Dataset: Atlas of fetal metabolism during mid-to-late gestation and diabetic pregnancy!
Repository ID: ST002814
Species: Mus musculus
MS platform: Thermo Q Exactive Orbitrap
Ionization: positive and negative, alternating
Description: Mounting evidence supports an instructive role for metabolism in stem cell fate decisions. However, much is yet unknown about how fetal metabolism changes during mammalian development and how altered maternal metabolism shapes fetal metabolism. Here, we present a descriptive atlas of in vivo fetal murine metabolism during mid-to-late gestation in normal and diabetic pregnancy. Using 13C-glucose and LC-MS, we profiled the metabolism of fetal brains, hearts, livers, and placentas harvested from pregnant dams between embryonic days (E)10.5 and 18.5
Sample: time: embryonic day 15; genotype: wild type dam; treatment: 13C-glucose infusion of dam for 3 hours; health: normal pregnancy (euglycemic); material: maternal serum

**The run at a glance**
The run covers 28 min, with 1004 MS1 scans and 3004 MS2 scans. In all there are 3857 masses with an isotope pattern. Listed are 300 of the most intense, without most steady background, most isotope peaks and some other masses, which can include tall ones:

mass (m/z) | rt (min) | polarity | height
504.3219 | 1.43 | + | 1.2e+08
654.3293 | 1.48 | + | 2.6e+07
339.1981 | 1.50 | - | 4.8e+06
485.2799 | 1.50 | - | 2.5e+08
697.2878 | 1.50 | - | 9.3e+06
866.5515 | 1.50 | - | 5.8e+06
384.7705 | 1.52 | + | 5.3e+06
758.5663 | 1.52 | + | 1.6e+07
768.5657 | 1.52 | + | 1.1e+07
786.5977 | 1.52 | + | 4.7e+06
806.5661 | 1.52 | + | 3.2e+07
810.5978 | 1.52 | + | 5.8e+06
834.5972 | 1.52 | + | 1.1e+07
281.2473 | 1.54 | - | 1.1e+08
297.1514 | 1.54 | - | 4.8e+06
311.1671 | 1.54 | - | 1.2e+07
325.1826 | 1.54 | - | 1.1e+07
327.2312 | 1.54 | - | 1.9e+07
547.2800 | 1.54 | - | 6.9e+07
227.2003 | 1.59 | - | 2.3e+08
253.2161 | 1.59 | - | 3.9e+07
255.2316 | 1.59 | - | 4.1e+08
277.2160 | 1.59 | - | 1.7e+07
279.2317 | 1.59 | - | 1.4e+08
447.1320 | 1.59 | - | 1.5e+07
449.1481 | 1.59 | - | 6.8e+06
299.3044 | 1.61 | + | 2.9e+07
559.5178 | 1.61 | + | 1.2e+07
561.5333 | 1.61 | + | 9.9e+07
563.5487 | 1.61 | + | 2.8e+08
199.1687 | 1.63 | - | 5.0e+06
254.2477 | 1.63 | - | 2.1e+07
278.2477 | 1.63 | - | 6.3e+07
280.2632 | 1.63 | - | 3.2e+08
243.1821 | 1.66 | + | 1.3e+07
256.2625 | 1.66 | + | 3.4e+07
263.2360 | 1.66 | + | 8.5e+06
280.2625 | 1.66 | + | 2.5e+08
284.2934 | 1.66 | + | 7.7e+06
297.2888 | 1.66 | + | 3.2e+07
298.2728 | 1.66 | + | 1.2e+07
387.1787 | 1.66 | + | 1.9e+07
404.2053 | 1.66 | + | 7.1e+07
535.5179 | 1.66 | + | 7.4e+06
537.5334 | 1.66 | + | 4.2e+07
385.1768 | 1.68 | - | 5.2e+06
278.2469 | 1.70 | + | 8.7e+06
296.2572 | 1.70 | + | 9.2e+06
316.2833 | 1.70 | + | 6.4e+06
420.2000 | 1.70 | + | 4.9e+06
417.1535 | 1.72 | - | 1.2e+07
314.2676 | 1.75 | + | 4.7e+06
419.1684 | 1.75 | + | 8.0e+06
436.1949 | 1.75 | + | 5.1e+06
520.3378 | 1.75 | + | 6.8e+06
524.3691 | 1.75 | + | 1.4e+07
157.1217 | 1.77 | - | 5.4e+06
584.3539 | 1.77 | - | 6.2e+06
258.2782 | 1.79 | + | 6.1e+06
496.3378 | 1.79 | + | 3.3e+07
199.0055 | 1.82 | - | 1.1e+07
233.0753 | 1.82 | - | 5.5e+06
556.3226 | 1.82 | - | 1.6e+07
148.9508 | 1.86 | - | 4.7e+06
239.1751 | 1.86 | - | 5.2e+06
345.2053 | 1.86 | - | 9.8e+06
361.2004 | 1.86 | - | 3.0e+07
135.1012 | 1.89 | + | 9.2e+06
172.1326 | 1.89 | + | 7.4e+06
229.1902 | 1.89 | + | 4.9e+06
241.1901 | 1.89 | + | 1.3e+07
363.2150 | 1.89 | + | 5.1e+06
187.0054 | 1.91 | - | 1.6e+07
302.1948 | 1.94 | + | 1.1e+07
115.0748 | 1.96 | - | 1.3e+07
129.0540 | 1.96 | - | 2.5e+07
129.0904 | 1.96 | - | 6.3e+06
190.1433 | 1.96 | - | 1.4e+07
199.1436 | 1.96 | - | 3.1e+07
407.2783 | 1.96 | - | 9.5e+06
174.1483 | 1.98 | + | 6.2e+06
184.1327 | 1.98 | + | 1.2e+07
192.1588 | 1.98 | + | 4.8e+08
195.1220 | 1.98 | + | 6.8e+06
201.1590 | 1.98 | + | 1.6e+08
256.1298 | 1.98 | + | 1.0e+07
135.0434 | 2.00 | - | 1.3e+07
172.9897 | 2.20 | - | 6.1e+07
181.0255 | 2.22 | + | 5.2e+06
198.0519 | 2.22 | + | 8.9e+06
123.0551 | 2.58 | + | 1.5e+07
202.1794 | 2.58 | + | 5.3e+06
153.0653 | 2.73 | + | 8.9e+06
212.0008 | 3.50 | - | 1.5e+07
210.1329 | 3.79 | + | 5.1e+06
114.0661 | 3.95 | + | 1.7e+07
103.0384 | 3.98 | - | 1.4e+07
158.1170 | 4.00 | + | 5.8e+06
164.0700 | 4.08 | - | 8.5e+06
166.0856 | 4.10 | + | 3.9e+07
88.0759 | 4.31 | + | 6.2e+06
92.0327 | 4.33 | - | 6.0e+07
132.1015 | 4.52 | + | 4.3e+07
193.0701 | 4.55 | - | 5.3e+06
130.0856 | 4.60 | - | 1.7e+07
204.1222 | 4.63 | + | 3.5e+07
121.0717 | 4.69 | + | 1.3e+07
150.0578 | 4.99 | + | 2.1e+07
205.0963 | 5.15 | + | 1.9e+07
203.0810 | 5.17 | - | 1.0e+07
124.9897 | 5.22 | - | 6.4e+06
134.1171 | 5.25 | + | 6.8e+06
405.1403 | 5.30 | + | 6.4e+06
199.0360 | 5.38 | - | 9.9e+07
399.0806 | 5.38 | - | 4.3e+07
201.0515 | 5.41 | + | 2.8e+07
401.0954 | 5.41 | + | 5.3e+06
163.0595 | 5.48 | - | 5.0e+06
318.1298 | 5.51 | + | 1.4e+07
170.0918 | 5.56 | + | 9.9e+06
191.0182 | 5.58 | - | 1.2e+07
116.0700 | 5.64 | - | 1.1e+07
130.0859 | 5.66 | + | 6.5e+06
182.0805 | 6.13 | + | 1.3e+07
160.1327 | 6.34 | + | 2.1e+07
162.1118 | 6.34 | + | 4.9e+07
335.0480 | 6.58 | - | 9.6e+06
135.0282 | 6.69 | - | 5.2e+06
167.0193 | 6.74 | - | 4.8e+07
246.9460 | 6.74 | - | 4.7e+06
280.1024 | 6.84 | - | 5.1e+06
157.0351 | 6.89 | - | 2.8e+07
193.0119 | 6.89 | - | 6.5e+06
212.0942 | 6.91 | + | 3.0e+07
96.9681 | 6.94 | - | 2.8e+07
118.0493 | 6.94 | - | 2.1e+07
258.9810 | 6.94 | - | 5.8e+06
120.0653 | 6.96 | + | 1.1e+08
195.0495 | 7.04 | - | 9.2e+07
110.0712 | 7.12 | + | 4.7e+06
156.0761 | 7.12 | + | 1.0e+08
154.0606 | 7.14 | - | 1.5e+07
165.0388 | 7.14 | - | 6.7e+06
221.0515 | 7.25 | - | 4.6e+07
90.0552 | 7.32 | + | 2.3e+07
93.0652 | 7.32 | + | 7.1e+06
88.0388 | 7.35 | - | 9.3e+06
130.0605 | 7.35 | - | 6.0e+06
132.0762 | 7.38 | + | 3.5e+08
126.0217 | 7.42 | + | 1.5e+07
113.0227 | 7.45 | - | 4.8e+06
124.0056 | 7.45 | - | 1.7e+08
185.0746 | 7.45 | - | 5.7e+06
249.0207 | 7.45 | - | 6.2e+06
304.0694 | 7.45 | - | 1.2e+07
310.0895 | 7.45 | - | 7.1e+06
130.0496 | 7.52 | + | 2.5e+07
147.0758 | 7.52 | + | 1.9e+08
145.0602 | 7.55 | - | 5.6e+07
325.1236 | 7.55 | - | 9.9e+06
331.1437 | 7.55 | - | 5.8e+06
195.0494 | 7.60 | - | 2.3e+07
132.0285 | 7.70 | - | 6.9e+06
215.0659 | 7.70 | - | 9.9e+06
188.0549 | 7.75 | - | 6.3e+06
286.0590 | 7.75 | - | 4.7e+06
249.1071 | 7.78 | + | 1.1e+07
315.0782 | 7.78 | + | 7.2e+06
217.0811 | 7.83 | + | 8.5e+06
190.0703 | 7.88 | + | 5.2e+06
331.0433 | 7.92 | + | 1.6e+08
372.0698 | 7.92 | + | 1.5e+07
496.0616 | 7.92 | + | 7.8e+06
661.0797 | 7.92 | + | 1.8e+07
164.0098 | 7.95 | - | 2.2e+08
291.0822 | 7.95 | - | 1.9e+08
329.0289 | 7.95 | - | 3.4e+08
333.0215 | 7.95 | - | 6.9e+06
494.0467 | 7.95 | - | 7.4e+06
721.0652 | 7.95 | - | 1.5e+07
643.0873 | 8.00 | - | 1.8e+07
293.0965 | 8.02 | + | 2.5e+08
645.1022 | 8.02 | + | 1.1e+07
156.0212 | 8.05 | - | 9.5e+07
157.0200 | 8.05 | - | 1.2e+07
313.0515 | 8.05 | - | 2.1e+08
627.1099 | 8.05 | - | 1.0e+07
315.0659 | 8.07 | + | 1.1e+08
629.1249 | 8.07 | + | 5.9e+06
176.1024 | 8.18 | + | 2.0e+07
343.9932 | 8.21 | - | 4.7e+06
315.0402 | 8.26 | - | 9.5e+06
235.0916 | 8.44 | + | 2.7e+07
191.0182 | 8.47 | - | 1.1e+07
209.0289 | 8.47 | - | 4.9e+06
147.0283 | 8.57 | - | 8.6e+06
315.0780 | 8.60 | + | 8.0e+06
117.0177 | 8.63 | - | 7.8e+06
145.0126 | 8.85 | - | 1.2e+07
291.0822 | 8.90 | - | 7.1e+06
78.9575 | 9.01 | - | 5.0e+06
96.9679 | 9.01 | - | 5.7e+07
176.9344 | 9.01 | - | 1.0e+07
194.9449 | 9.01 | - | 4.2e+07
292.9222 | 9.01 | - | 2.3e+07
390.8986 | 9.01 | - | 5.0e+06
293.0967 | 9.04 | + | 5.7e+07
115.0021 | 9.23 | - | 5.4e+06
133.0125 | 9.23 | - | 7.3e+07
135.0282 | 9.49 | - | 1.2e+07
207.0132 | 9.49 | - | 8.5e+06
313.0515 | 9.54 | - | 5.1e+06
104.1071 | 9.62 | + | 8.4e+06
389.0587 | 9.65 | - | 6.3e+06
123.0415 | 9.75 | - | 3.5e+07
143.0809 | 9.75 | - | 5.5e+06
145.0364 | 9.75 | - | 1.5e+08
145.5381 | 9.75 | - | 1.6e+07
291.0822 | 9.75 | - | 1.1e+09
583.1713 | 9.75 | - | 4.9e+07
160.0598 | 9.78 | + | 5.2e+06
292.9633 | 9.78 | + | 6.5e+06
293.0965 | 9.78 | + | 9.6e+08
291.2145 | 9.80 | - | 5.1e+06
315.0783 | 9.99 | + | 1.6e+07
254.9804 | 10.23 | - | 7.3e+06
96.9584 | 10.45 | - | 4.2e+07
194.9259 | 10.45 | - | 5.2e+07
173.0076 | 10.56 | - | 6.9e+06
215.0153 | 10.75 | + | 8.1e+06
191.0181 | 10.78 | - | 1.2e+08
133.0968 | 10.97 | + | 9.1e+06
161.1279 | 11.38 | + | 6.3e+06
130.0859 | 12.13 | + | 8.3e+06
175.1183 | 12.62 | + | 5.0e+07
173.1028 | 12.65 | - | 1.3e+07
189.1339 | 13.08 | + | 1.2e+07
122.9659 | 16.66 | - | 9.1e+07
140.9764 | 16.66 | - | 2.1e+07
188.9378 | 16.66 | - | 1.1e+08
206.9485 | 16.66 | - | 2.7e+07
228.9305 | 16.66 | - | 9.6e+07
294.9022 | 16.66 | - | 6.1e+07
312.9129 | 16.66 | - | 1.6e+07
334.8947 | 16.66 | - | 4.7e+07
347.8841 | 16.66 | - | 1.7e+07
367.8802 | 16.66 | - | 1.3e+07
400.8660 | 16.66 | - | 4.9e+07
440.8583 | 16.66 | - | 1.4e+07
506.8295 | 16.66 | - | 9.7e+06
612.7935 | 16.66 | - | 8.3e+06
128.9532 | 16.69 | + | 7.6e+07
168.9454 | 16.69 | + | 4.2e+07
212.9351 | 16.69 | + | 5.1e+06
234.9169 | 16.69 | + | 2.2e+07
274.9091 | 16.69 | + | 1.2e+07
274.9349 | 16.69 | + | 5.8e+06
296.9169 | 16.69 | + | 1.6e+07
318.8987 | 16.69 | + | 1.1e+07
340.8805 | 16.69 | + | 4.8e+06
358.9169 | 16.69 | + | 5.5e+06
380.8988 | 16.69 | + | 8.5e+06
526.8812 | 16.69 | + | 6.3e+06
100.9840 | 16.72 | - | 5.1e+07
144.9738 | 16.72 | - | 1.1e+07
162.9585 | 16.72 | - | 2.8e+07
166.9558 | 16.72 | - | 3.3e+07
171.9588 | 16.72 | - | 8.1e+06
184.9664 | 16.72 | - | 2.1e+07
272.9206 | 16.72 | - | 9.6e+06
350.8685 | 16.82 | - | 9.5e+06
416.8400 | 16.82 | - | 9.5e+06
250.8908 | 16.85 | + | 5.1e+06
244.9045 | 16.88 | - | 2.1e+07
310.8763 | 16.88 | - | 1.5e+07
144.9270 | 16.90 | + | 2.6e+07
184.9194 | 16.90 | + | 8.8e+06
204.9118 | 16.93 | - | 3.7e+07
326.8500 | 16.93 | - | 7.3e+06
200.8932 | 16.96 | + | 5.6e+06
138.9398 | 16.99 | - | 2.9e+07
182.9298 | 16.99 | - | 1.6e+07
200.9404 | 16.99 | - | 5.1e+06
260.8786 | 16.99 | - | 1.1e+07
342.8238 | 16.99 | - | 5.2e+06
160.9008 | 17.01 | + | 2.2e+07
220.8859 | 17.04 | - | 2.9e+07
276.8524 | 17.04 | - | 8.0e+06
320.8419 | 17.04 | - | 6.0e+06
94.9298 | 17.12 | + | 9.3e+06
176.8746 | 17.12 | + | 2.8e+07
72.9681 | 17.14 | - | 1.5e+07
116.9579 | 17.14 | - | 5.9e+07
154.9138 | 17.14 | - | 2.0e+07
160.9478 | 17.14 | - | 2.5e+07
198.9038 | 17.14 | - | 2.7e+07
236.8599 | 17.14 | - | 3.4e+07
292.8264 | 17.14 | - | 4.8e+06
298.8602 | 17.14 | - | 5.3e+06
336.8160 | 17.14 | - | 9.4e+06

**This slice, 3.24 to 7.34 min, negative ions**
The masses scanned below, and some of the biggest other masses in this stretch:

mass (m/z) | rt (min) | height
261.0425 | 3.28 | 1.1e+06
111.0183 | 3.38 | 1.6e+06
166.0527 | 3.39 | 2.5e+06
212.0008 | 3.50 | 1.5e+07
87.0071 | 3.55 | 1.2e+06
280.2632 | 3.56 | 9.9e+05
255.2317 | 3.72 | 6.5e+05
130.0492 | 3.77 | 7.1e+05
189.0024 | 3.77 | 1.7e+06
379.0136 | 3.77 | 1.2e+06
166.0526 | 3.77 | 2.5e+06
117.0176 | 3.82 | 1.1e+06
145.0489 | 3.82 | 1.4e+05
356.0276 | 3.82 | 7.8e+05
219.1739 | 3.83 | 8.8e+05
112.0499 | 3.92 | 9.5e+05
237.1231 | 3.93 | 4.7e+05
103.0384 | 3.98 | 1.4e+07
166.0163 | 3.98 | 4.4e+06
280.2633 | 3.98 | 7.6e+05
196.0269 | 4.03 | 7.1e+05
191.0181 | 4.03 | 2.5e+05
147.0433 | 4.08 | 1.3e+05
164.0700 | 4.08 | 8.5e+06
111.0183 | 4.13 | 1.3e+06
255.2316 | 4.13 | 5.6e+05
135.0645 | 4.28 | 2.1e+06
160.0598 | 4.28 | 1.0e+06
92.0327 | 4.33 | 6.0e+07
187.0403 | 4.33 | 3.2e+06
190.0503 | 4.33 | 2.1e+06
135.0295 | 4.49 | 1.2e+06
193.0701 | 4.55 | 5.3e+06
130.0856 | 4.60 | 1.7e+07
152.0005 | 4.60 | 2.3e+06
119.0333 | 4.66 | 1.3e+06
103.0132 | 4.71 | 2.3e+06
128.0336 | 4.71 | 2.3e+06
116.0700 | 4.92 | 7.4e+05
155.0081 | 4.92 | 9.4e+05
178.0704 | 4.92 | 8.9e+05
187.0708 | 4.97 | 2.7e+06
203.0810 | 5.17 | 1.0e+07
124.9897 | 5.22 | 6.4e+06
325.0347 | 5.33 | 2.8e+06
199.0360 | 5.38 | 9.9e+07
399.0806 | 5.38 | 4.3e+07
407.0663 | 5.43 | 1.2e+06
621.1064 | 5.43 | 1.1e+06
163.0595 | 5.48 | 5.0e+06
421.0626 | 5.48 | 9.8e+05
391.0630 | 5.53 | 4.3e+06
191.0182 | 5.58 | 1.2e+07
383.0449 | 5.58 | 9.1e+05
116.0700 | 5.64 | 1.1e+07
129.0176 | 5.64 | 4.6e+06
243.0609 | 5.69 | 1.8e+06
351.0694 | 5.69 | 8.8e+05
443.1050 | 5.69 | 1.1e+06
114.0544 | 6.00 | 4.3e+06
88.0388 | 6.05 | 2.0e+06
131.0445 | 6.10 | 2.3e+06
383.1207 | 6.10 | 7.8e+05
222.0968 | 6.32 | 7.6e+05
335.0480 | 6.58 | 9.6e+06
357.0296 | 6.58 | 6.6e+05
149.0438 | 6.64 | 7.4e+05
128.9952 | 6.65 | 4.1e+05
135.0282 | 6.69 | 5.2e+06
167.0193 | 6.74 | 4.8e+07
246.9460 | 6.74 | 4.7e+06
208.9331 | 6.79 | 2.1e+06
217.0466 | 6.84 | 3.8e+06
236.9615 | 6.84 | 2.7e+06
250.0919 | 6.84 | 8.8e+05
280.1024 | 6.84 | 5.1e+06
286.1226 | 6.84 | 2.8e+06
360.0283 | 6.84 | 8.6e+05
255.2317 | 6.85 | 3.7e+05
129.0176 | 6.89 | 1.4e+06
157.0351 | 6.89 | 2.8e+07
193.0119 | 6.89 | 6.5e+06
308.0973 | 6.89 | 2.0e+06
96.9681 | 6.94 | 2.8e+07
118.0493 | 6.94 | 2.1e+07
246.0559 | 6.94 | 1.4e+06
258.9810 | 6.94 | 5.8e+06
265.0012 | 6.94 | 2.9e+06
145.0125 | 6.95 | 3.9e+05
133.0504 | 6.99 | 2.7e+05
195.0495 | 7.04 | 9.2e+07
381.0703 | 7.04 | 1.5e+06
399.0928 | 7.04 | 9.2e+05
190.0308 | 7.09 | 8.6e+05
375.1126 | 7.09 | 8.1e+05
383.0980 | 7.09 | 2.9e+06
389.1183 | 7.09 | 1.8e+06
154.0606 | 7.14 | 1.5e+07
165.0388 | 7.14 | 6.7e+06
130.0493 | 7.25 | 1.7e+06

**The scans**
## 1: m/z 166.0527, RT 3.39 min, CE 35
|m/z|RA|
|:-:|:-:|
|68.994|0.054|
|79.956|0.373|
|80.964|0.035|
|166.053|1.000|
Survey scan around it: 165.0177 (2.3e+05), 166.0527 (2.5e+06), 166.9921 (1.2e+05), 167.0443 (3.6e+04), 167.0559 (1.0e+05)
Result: Likely inorganic or metal-containing ion. A better scan would help confirm this. (p = 0.78)

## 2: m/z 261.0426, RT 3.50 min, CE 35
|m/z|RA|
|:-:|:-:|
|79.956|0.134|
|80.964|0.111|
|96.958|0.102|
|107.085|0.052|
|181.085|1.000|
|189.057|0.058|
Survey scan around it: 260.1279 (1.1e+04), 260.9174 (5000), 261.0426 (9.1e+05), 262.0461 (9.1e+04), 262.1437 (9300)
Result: Best ion formula, uncertain: C10H13O6S-.

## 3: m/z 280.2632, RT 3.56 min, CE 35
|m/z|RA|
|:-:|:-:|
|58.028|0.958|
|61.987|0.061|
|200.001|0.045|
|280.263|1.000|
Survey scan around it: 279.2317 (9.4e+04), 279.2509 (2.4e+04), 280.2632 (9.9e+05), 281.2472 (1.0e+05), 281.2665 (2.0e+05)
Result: The ion is C18H34NO-.

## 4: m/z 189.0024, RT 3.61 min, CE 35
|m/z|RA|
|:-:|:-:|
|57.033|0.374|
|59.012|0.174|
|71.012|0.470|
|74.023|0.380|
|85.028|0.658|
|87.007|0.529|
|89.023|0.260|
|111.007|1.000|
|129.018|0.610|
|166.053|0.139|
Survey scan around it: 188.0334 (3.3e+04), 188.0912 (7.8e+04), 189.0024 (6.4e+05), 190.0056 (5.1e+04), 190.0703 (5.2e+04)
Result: C6H5O7-; most likely C6H6O7 as [M-H]-. No structure assigned. Some main peaks are unassigned, so the spectrum may be mixed.

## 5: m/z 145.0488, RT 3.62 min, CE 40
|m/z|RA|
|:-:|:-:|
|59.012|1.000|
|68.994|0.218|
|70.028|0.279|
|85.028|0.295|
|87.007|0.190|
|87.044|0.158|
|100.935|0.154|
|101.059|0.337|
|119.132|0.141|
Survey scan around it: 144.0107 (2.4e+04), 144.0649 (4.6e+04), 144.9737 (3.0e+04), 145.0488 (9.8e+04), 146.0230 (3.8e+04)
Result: Neutral losses: CO2 to 101.059, C2H4O2 to 85.028. No formula scored well. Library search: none.

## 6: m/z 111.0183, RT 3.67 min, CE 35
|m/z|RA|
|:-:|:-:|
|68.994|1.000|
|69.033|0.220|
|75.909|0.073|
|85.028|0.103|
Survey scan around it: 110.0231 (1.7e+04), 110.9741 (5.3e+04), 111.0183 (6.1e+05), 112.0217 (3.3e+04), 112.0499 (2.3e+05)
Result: Likely inorganic or metal-containing ion. A better scan would help confirm this. (p = 0.77)

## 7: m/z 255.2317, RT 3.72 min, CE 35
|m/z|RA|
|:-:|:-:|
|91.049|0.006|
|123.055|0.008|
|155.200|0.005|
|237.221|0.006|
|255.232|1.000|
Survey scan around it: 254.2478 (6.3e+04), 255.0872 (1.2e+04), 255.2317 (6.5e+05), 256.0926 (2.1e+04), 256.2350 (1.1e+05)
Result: Best ion formula, uncertain: C16H31O2-.

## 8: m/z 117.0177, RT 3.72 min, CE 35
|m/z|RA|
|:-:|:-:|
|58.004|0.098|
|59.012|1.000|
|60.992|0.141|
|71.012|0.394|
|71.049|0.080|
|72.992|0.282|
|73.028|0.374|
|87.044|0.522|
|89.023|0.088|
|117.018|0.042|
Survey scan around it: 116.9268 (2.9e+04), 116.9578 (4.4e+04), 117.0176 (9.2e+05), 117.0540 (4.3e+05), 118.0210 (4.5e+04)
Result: Neutral losses: CO2 to 73.028, CH2O2 to 71.012. No formula scored well. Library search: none.

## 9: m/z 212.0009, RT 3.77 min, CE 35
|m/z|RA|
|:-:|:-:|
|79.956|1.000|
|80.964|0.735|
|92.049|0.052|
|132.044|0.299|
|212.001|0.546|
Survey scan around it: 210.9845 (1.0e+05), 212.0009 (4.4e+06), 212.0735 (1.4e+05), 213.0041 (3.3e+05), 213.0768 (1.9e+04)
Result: The ion is C8H6NO4S-. A better scan would help confirm this. Some main peaks are unassigned, so the spectrum may be mixed.

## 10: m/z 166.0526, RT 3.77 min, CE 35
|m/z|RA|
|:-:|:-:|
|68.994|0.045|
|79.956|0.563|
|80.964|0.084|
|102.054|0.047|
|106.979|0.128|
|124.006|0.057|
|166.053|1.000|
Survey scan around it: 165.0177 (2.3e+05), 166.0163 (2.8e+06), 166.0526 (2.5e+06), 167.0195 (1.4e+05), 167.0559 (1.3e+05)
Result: Likely inorganic or metal-containing ion. A better scan would help confirm this. (p = 0.78) The spectrum may be mixed.

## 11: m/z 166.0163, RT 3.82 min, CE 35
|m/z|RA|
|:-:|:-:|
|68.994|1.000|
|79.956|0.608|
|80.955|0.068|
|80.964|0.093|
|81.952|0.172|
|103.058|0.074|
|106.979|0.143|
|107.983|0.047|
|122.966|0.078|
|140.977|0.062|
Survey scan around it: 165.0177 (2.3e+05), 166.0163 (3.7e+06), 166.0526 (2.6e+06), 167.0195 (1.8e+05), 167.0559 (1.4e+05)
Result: Likely inorganic or metal-containing ion. (p = 0.80)

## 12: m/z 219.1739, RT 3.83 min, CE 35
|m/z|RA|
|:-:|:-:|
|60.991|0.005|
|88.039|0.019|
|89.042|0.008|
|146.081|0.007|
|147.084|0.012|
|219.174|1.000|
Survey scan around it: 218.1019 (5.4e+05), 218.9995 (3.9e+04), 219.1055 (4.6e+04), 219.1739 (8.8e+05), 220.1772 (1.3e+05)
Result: Best ion formula, uncertain: C15H23O-. This spectrum alone may not be enough to confirm it.

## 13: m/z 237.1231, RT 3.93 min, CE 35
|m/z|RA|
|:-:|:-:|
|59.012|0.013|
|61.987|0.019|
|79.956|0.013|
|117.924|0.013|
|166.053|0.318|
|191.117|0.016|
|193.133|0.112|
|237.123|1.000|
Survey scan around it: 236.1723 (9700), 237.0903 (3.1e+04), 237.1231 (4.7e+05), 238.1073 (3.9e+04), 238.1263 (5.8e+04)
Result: Best ion formula, uncertain: C12H17N2O3-. A better scan would help confirm this.

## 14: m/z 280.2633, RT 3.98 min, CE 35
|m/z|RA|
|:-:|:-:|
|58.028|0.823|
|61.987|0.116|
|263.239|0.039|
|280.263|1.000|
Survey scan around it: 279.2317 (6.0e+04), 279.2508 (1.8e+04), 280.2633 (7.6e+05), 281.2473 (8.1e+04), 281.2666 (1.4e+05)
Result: The ion is C18H34NO-.

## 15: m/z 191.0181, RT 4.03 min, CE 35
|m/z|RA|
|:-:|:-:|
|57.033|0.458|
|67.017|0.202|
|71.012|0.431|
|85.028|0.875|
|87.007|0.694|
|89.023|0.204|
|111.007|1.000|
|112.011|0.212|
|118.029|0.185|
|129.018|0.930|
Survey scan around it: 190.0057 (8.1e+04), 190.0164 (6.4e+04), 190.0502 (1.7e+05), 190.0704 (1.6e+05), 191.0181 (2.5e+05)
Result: Best ion formula, uncertain: C6H7O7-. A better scan would help confirm this. Some main peaks are unassigned, so the spectrum may be mixed.

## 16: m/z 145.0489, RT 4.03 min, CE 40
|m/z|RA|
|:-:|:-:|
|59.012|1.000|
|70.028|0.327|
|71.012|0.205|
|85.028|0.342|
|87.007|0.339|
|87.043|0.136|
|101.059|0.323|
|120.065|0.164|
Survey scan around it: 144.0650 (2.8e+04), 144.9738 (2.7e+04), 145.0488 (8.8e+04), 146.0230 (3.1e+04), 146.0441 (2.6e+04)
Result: Neutral losses: CO2 to 101.059, C2H4O2 to 85.028. No formula scored well. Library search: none.

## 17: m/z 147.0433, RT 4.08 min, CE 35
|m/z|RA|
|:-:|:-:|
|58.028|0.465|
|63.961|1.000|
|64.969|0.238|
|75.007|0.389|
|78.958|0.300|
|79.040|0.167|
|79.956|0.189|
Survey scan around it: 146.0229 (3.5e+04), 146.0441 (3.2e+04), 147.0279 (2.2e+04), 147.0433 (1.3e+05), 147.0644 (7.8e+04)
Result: Best ion formula, uncertain: C3H8N4OP-. Possibly formed in the source. Some main peaks are unassigned, so the spectrum may be mixed.

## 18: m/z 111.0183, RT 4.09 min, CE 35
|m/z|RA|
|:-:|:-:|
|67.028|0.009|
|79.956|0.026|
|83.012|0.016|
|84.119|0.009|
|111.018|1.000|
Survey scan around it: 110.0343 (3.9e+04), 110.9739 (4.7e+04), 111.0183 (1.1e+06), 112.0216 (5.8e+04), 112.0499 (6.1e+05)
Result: Likely inorganic or metal-containing ion. A better scan would help confirm this. (p = 0.78)

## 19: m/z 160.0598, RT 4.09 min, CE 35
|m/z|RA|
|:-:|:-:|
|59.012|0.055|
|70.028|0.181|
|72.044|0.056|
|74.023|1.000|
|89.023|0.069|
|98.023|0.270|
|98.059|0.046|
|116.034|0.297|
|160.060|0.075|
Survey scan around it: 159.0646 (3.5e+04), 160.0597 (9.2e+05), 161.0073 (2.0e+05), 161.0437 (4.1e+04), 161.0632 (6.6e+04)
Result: The ion is C6H10NO4-. Some main peaks are unassigned, so the spectrum may be mixed.

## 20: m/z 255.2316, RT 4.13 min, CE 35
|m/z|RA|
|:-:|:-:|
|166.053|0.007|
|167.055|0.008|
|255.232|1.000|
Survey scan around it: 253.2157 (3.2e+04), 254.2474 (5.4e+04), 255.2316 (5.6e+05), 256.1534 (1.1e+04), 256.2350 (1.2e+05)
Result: Best ion formula, uncertain: C16H31O2-. A better scan would help confirm this.

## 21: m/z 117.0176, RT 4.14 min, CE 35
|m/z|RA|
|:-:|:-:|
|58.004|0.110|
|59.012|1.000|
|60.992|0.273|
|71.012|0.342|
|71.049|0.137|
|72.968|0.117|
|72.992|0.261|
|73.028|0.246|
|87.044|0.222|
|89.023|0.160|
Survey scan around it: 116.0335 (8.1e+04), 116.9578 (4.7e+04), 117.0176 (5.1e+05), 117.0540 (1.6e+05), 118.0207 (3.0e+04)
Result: Neutral losses: CO to 89.023, CO2 to 73.028, CH2O2 to 71.012. No formula scored well. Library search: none.

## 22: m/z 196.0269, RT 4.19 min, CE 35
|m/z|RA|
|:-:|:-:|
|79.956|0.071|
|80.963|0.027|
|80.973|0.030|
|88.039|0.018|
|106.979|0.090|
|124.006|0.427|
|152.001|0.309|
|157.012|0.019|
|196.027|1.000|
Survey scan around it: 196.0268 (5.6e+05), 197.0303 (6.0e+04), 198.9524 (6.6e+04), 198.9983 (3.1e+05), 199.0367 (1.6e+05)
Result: C5H10NO5S-; most likely C5H11NO5S as [M-H]-. No structure assigned.

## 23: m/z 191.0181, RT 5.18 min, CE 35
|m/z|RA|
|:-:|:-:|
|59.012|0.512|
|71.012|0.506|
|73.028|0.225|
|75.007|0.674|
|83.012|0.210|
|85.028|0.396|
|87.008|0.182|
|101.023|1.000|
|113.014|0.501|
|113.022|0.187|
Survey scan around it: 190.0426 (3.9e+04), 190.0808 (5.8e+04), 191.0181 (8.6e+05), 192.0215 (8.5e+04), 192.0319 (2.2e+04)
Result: Best ion formula, uncertain: C6H7O7-. A better scan would help confirm this. Some main peaks are unassigned, so the spectrum may be mixed.

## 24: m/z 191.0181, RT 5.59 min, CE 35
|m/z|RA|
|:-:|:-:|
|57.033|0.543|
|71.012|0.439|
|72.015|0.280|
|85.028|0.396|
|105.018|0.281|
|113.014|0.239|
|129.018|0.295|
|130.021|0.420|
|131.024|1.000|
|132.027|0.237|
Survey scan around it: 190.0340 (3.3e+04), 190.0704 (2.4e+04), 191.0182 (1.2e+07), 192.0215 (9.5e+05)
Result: Best ion formula, uncertain: C6H7O7-. A better scan would help confirm this. Some main peaks are unassigned, so the spectrum may be mixed.

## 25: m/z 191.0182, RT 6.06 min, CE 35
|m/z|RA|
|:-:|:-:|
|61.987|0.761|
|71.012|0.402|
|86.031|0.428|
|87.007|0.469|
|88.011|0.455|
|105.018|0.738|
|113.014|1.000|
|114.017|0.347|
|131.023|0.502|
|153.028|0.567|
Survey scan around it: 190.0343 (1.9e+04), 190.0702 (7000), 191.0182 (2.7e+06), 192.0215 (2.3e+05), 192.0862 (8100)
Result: Best ion formula, uncertain: C6H7O7-. A better scan would help confirm this. Some main peaks are unassigned, so the spectrum may be mixed.

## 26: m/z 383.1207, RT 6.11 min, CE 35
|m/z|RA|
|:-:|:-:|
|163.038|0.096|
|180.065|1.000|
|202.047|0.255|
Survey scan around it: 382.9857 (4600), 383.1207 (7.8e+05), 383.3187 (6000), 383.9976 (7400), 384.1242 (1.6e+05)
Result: Tyrosine, C9H11NO3, [2M+Na-2H]-, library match (level 2). SMILES NC(Cc1ccc(O)cc1)C(=O)O.
Assigned peaks: 163.038: C7H8NaO3-; 180.065: C7H11NNaO3-; 202.047: C9H9NNaO3-

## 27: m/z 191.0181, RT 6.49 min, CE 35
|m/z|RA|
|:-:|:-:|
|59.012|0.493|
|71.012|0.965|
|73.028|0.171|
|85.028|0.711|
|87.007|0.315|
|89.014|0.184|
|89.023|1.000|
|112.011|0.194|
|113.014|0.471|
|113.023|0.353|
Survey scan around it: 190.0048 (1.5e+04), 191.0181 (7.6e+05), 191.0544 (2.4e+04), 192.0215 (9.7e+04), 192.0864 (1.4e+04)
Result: Best ion formula, uncertain: C6H7O7-. A better scan would help confirm this. Some main peaks are unassigned, so the spectrum may be mixed.

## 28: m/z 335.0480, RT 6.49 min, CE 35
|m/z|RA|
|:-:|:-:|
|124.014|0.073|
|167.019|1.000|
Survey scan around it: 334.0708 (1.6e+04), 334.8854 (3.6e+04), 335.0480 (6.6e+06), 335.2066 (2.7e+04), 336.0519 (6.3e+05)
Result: The ion is C10H7N8O6-. (p = 0.97)

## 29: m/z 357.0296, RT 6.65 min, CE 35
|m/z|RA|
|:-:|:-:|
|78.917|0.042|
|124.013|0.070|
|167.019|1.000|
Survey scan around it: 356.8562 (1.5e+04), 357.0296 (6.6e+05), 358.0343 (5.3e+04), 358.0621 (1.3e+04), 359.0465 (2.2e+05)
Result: The ion is C10H6N8NaO6-. This ion alone may not settle the call. (p = 0.93)

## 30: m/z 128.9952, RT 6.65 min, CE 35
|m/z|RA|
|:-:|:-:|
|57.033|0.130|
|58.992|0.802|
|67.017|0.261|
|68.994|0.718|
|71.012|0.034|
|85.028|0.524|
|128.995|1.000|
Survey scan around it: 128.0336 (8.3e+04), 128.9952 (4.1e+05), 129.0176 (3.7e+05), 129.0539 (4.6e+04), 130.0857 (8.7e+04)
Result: Best ion formula, uncertain: CH6O5P-. Possibly formed in the source. Some main peaks are unassigned, so the spectrum may be mixed. The spectrum may be mixed.

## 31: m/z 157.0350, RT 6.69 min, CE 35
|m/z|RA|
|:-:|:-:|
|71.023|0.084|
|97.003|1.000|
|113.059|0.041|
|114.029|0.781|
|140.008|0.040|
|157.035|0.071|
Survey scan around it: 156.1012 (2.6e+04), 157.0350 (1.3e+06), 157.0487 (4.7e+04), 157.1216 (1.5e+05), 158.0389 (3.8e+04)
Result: Best ion formula, uncertain: C4H5N4O3-. This spectrum alone may not be enough to confirm it. Some main peaks are unassigned, so the spectrum may be mixed.

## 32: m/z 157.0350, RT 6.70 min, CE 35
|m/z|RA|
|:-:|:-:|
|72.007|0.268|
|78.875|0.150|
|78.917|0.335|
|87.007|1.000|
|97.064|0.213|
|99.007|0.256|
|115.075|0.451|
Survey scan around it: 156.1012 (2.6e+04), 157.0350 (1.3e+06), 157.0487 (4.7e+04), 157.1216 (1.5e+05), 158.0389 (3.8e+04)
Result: [M-H]- of C4H6N4O3, probably Allantoin, NC(=O)NC1N=C(O)N=C1O. A better scan would help confirm this. (p = 0.86).
Chance of each structure for C4H6N4O3 [M-H]-: Allantoin, NC(=O)NC1N=C(O)N=C1O 86%; not listed 14%

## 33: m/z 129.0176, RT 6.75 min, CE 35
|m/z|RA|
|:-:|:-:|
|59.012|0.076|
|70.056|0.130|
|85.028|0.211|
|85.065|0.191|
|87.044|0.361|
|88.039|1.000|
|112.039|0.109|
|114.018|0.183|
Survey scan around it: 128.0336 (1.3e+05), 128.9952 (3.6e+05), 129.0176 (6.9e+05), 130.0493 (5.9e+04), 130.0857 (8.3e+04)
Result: Neutral losses: CO2 to 85.028. No formula scored well. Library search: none.

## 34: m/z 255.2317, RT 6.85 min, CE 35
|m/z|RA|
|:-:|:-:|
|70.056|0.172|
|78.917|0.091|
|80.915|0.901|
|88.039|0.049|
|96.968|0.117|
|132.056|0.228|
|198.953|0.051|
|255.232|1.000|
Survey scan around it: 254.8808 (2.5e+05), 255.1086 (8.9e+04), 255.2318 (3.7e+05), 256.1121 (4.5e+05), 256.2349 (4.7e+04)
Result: C16H31O2-; most likely C16H32O2 as [M-H]-. No structure assigned. Some main peaks are unassigned, so the spectrum may be mixed. The spectrum may be mixed.

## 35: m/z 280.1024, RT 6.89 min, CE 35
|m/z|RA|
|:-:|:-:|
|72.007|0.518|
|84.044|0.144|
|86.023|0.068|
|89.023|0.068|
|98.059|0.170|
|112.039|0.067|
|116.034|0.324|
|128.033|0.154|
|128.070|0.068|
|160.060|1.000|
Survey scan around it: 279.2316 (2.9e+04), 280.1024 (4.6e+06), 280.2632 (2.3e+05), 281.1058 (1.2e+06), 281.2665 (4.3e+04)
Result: C10H18NO8-; most likely C10H19NO8 as [M-H]-. No structure assigned.

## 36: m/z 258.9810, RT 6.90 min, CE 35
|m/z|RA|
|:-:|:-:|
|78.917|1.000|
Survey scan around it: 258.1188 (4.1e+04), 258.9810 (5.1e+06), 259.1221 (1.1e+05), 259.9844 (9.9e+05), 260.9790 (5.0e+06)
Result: Likely inorganic or metal-containing ion. A better scan would help confirm this. (p = 0.78)

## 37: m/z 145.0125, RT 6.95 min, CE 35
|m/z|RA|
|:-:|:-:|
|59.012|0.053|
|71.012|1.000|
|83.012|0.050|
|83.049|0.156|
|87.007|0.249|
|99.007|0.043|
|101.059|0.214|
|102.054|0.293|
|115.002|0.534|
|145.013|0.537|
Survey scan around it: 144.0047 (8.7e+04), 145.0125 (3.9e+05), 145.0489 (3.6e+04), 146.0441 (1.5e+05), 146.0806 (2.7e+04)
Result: Neutral losses: CH2O to 115.002, C2H2O3 to 71.012. No formula scored well. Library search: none.

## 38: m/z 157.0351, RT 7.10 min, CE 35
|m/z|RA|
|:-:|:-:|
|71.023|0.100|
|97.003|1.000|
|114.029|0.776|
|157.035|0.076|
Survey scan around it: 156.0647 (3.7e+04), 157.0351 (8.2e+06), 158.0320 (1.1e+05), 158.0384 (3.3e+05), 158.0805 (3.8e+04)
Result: Best ion formula, uncertain: C4H5N4O3-. This spectrum alone may not be enough to confirm it. Some main peaks are unassigned, so the spectrum may be mixed.

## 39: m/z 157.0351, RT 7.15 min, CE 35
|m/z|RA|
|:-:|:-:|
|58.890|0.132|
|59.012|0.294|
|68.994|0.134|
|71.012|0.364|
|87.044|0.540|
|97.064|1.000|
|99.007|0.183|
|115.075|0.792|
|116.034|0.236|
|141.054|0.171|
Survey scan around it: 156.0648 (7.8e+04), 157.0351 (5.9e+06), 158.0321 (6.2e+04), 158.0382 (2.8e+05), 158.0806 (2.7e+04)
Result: The ion is C4H5N4O3-. A better scan would help confirm this. Some main peaks are unassigned, so the spectrum may be mixed.

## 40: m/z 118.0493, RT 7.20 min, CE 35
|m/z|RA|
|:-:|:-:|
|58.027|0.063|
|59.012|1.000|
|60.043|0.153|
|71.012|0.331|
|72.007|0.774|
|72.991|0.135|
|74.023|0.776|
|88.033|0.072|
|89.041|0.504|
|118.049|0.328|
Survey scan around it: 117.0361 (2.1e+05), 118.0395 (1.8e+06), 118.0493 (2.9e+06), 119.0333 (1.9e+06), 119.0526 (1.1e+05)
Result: Neutral losses: C2H7N to 72.991, C2H6O to 72.007. No formula scored well. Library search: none.

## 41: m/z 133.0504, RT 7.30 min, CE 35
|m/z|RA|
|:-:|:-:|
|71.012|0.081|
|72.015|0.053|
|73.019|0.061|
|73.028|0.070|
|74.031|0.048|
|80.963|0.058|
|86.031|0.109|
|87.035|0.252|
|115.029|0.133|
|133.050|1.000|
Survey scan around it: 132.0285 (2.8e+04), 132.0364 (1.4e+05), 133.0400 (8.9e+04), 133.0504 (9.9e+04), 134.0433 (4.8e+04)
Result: The ion is C5H9O4-. A better scan would help confirm this.

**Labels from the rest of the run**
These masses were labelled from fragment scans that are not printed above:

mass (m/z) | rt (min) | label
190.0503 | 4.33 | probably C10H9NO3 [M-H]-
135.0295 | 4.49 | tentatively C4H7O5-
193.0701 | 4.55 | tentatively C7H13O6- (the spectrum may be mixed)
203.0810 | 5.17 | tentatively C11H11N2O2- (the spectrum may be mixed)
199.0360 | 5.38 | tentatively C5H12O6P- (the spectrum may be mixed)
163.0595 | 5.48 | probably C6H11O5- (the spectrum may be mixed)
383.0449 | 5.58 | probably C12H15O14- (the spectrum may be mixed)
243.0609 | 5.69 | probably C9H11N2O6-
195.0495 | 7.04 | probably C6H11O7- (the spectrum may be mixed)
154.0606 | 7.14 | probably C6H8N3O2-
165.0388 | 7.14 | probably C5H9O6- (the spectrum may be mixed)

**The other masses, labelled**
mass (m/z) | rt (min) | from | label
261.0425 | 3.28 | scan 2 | tentatively C10H13O6S-
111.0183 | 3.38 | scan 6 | probably an inorganic or metal-containing ion
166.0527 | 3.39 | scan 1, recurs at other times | probably an inorganic or metal-containing ion (perhaps background, or a peak's tail)
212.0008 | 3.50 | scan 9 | probably C8H6NO4S- (the spectrum may be mixed)
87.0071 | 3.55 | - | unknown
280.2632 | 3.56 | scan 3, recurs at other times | probably C18H34NO- (perhaps background, or a peak's tail)
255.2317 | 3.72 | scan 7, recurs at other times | tentatively C16H31O2- (perhaps background, or a peak's tail)
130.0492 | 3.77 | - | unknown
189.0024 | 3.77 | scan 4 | probably C6H6O7 [M-H]- (the spectrum may be mixed)
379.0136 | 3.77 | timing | probably [2M-H]- of the molecule that gives 189.0024 (C6H6O7)
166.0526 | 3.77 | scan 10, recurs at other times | probably an inorganic or metal-containing ion (perhaps background, or a peak's tail)
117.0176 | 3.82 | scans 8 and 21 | unknown
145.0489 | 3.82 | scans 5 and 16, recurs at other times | unknown (perhaps background, or a peak's tail)
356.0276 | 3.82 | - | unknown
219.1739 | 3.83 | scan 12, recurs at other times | tentatively C15H23O- (perhaps background, or a peak's tail)
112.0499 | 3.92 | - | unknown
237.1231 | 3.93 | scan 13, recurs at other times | tentatively C12H17N2O3- (perhaps background, or a peak's tail)
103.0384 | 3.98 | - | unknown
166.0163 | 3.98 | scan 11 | probably an inorganic or metal-containing ion
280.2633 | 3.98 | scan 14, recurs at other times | probably C18H34NO- (perhaps background, or a peak's tail)
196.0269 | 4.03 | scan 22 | probably C5H11NO5S [M-H]-
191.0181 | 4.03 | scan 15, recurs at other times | tentatively C6H7O7- (the spectrum may be mixed) (perhaps background, or a peak's tail)
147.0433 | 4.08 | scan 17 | tentatively C3H8N4OP- (the spectrum may be mixed)
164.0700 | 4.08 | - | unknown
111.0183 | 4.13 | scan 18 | probably an inorganic or metal-containing ion
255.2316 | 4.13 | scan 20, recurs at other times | tentatively C16H31O2- (perhaps background, or a peak's tail)
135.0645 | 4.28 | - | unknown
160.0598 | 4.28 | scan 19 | probably C6H10NO4- (the spectrum may be mixed)
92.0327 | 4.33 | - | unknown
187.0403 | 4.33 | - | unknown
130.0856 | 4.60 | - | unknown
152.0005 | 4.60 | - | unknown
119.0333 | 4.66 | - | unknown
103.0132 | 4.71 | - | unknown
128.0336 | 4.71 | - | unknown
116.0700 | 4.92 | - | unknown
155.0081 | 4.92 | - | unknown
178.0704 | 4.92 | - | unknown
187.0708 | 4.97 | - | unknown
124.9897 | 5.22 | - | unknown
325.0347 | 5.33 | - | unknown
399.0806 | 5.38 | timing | probably [2M-H]- of the molecule that gives 199.0360 (tentatively C5H13O6P)
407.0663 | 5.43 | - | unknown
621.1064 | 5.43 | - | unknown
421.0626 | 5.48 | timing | probably [2M+Na-2H]- of the molecule that gives 199.0360 (tentatively C5H13O6P)
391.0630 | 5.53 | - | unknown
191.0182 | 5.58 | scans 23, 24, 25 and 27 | tentatively C6H7O7- (the spectrum may be mixed)
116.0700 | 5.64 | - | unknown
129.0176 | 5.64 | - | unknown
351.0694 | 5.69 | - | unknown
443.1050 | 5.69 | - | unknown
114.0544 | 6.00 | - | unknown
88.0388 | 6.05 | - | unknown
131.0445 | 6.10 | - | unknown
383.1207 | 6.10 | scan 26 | putatively Tyrosine, C9H11NO3 [2M+Na-2H]-
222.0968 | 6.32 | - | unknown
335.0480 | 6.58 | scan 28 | C10H7N8O6-
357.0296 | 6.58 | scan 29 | probably C10H6N8NaO6-
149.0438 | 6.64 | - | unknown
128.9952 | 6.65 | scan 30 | tentatively CH6O5P- (the spectrum may be mixed)
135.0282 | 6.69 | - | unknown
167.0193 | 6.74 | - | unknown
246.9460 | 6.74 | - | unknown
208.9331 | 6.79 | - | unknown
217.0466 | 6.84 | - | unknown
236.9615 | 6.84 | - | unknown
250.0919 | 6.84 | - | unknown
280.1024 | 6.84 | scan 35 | probably C10H19NO8 [M-H]-
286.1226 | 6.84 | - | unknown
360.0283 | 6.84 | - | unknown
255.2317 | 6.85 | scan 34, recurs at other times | probably C16H32O2 [M-H]- (the spectrum may be mixed) (perhaps background, or a peak's tail)
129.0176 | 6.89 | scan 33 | unknown
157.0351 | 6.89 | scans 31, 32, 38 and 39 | likely Allantoin, C4H6N4O3 [M-H]-
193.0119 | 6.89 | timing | probably [M+Cl]- of the molecule that gives 157.0351 (likely Allantoin)
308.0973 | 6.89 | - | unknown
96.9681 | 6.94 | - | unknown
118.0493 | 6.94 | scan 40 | unknown
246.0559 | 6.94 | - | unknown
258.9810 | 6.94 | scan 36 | probably an inorganic or metal-containing ion
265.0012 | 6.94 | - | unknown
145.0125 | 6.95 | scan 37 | unknown
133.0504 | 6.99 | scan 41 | probably C5H9O4-
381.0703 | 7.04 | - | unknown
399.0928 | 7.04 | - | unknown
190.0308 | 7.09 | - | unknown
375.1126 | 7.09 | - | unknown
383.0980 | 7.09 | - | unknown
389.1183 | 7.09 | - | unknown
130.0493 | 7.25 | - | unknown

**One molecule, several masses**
- At 3.77 min, 2 masses probably come from one molecule, C6H6O7: 189.0024 [M-H]- and 379.0136 [2M-H]-.
- At 5.38 min, 3 masses probably come from one molecule, C5H13O6P: 199.0360 [M-H]-, 399.0806 [2M-H]- and 421.0626 [2M+Na-2H]-.
- At 6.89 min, 2 masses probably come from one molecule, likely Allantoin (C4H6N4O3): 157.0351 [M-H]- and 193.0119 [M+Cl]-.